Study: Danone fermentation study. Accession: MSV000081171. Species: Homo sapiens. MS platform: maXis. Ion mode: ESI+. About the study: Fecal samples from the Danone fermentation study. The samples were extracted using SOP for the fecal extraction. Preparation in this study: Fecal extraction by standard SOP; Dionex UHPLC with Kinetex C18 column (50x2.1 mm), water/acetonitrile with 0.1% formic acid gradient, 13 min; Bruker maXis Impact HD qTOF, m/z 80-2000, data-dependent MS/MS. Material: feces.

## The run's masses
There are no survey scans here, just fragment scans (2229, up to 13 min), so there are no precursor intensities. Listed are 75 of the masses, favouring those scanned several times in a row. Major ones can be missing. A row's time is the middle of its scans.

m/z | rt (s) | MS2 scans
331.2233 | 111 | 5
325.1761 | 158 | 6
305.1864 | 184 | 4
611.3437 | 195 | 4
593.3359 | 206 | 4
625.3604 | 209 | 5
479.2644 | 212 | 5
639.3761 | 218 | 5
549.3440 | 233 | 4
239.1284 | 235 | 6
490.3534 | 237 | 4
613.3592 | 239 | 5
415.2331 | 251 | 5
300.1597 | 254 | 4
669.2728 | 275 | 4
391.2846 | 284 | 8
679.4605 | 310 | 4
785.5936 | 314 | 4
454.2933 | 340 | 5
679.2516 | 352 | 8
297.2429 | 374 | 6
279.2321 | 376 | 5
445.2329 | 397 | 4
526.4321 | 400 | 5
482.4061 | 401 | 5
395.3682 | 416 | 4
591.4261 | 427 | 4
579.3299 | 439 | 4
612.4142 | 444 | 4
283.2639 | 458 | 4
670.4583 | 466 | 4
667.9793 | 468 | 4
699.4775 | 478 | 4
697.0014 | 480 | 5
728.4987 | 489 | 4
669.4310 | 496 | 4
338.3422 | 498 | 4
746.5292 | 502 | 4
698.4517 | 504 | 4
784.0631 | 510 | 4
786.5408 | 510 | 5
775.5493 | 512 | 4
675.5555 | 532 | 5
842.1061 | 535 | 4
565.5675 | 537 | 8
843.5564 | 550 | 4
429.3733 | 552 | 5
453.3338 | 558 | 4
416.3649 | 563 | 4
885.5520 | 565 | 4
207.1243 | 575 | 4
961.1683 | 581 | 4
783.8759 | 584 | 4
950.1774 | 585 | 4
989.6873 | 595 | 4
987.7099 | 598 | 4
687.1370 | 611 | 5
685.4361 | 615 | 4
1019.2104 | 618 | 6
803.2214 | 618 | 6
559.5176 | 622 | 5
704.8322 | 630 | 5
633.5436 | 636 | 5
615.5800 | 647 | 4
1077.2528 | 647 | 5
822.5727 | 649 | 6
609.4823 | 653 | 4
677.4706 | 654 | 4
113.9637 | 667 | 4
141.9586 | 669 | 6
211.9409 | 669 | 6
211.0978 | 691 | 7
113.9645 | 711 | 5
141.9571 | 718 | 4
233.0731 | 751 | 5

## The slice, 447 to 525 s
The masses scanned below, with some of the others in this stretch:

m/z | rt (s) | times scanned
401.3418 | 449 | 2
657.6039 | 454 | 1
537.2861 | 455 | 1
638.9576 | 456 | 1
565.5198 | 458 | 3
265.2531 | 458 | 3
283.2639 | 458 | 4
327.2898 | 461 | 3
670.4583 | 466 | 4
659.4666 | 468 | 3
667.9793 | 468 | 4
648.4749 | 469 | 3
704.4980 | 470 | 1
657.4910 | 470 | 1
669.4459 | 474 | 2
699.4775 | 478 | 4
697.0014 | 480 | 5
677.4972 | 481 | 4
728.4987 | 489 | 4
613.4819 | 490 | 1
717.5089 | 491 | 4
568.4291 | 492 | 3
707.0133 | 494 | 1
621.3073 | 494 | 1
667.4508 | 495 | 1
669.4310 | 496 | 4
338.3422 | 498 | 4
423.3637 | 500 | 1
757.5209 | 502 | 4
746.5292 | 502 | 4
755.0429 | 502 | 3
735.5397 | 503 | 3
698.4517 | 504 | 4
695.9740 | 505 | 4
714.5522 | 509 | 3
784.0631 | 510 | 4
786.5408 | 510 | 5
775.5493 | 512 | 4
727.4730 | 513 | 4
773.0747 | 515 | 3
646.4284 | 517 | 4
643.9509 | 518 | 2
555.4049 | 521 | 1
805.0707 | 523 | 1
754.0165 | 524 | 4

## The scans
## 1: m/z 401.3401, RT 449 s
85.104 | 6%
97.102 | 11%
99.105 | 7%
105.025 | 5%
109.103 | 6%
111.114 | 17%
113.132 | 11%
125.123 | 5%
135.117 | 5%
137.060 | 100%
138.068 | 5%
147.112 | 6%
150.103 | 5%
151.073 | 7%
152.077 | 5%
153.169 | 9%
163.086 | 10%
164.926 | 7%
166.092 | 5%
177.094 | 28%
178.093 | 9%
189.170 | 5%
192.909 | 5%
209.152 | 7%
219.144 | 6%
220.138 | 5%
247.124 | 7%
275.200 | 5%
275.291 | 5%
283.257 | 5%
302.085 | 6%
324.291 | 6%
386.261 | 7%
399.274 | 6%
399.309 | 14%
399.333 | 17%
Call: Best ion formula, uncertain: C27H45O2+. A better scan would help confirm this.
Peak assignments: 97.102 = C7H13+; 113.132 = C8H17+; 135.117 = C10H15+; 137.060 = C8H9O2+; 275.200 = C18H27O2+ (loss of C9H18)

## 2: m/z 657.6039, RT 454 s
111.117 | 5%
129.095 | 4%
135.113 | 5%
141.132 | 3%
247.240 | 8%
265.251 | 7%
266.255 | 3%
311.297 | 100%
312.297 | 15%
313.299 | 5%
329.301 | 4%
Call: Best ion formula, uncertain: C40H81O6+. Another ion of the same compound would help confirm this.

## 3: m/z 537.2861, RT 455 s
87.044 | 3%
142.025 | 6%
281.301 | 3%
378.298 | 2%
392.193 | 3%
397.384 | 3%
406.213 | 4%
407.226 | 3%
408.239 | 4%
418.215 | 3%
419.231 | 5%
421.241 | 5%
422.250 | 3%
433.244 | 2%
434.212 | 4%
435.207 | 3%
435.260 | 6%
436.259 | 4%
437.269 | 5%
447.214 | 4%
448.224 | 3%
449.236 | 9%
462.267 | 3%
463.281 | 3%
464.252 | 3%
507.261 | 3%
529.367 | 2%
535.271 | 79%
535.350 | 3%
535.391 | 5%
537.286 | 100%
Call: Best ion formula, uncertain: C33H37N4O3+.

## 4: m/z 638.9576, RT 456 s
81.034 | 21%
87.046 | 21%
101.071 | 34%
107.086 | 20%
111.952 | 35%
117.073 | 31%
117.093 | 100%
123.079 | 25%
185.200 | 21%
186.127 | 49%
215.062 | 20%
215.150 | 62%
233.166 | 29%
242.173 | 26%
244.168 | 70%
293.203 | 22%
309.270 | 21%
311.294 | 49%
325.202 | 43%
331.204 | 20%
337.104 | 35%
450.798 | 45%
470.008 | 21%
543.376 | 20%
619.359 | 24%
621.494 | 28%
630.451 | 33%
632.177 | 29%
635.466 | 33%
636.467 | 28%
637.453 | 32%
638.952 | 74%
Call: Small ions: 107.086 C8H11+, 101.071 C4H9N2O+, 81.034 C5H5O+.

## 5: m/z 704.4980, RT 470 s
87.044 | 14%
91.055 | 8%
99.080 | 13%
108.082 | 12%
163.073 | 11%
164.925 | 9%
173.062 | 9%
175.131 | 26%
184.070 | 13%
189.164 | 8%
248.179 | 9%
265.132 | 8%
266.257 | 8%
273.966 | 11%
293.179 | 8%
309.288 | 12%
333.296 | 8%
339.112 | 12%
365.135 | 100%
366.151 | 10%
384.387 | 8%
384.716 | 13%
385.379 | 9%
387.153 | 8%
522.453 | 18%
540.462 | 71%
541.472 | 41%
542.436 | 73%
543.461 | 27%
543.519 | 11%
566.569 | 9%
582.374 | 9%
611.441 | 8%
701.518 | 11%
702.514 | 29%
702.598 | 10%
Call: Small ions: 99.080 C6H11O+, 87.044 C4H7O2+.

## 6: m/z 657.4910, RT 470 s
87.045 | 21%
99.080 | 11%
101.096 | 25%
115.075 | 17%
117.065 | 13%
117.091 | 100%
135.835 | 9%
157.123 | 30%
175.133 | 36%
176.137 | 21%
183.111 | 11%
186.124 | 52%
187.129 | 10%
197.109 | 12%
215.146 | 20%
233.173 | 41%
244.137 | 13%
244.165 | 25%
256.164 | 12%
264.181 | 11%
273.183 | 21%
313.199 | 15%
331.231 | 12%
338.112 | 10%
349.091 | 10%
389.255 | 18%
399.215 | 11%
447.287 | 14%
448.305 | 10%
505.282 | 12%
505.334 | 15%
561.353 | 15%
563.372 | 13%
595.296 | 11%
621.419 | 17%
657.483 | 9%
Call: Small ions: 115.075 C6H11O2+, 87.045 C4H7O2+.

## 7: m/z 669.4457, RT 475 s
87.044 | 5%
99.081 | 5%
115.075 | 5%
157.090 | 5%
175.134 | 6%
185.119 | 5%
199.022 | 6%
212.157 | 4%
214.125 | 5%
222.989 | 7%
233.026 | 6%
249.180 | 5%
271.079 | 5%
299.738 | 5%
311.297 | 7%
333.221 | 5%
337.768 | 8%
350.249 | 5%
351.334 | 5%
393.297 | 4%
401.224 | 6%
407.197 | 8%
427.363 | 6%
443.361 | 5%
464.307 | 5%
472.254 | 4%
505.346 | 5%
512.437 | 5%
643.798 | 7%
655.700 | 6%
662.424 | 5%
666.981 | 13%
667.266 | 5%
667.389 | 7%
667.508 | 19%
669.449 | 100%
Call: Small ions: 115.075 C6H11O2+, 99.081 C6H11O+, 87.044 C4H7O2+.

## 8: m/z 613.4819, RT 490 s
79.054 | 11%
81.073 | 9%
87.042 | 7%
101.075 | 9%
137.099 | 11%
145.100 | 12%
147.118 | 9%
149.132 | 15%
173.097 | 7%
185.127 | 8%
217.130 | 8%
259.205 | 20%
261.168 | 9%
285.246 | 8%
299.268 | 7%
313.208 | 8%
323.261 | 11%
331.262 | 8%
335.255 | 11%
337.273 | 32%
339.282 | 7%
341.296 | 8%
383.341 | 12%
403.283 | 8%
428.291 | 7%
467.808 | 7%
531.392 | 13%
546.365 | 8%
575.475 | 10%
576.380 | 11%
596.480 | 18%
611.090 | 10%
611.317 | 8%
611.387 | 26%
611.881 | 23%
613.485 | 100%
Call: Best ion formula, uncertain: C39H65O5+.

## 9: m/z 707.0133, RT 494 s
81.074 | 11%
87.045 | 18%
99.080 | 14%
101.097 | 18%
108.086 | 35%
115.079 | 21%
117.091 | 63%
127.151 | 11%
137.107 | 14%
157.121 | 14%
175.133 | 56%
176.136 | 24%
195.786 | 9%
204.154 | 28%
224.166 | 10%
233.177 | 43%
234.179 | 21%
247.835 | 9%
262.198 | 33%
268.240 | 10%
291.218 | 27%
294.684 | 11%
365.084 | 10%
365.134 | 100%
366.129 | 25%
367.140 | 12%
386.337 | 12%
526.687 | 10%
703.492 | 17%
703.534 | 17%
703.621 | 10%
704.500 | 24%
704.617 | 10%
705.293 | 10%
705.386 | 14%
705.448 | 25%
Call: Small ions: 137.107 C8H13N2+, 117.091 C6H13O2+, 101.097 C6H13O+.

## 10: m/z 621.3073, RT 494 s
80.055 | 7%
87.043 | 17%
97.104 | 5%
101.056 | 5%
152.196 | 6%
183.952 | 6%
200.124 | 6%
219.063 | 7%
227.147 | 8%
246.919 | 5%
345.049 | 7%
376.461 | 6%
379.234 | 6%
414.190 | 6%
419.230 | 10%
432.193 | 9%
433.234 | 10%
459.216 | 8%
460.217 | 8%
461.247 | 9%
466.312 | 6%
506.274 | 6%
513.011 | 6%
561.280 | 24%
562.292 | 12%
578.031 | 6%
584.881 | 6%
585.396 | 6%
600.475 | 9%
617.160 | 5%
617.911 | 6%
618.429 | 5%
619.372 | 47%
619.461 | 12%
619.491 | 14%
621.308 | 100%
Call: Best ion formula, uncertain: C37H41N4O5+. A better scan would help confirm this.

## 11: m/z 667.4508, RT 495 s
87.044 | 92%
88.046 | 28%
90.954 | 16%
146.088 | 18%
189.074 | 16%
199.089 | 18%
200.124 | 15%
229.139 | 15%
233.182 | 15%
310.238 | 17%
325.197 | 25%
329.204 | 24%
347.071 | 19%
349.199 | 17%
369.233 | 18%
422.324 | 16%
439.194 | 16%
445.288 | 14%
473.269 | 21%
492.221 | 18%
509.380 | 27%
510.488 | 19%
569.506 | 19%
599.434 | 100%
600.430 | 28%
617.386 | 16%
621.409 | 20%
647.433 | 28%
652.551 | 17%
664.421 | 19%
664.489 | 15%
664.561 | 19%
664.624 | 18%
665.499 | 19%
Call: Neutral losses: C2H6O to 621.409. Small ions: 87.044 C4H7O2+.

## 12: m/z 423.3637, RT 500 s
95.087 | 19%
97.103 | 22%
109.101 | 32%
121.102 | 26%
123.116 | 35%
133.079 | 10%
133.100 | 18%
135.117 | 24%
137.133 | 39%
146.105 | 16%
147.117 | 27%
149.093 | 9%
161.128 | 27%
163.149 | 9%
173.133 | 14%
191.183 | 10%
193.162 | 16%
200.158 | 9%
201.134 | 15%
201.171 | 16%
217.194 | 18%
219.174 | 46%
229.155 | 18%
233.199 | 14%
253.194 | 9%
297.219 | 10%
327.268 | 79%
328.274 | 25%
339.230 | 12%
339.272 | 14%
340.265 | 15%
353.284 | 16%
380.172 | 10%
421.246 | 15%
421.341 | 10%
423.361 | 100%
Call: Best ion formula, uncertain: C30H47O+.

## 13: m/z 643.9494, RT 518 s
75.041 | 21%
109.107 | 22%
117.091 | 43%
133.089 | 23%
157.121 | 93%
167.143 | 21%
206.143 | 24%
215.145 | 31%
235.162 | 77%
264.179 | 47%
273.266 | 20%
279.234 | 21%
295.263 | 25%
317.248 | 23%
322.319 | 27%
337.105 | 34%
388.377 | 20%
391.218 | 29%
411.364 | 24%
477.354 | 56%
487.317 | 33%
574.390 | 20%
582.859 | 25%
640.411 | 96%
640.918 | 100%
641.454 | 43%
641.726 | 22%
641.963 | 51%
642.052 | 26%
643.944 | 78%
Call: Small ions: 167.143 C11H19O+, 117.091 C6H13O2+.

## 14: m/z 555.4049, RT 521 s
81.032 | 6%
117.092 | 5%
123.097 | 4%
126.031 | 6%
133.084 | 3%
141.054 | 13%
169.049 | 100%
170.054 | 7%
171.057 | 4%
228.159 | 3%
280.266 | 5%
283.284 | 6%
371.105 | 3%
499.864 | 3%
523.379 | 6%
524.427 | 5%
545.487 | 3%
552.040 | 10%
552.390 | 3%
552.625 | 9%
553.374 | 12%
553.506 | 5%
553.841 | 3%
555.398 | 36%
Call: Best ion formula, uncertain: C35H55O5+. A better scan would help confirm this.
Peak assignments: 117.092 = C6H13O2+; 141.054 = C7H9O3+; 169.049 = C8H9O4+; 523.379 = C34H51O4+ (loss of CH4O)

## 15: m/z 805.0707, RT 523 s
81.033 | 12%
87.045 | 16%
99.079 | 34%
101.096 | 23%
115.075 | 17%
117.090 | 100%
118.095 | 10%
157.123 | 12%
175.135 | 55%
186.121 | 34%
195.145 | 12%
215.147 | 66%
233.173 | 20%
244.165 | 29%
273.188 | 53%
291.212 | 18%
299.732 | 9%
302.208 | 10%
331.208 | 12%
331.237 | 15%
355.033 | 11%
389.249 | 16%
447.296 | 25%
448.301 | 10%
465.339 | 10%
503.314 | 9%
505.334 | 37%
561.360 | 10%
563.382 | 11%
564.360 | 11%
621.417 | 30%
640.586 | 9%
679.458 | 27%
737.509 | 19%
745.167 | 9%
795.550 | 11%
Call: Small ions: 157.123 C9H17O2+, 115.075 C6H11O2+.

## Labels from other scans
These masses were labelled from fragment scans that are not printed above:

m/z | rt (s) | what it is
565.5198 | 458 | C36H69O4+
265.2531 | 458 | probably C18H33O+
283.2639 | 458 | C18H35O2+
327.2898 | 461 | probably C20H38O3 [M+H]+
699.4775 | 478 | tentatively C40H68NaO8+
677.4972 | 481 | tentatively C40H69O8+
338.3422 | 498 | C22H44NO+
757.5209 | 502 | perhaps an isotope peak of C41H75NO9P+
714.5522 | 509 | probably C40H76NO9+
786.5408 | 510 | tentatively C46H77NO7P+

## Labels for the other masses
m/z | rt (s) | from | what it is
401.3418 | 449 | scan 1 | tentatively C27H45O2+
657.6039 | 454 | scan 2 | tentatively C40H81O6+
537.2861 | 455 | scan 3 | tentatively C33H37N4O3+
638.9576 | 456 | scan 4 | unknown
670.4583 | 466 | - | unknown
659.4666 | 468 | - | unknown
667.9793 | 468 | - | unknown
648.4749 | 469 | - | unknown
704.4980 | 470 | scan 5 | unknown
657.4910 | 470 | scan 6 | unknown
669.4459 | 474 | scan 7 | unknown
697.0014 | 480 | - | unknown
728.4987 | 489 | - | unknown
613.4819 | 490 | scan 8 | tentatively C39H65O5+
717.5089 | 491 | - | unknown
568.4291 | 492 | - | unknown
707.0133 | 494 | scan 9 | unknown
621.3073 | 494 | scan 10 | tentatively C37H41N4O5+
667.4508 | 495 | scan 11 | unknown
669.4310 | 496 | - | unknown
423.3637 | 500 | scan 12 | tentatively C30H47O+
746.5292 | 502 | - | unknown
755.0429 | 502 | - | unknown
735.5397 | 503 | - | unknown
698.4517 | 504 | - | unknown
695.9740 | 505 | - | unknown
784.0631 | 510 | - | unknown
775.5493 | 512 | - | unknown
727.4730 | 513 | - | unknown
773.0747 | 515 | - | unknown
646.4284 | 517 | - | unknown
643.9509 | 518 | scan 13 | unknown
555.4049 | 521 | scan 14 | tentatively C35H55O5+
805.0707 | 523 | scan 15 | unknown
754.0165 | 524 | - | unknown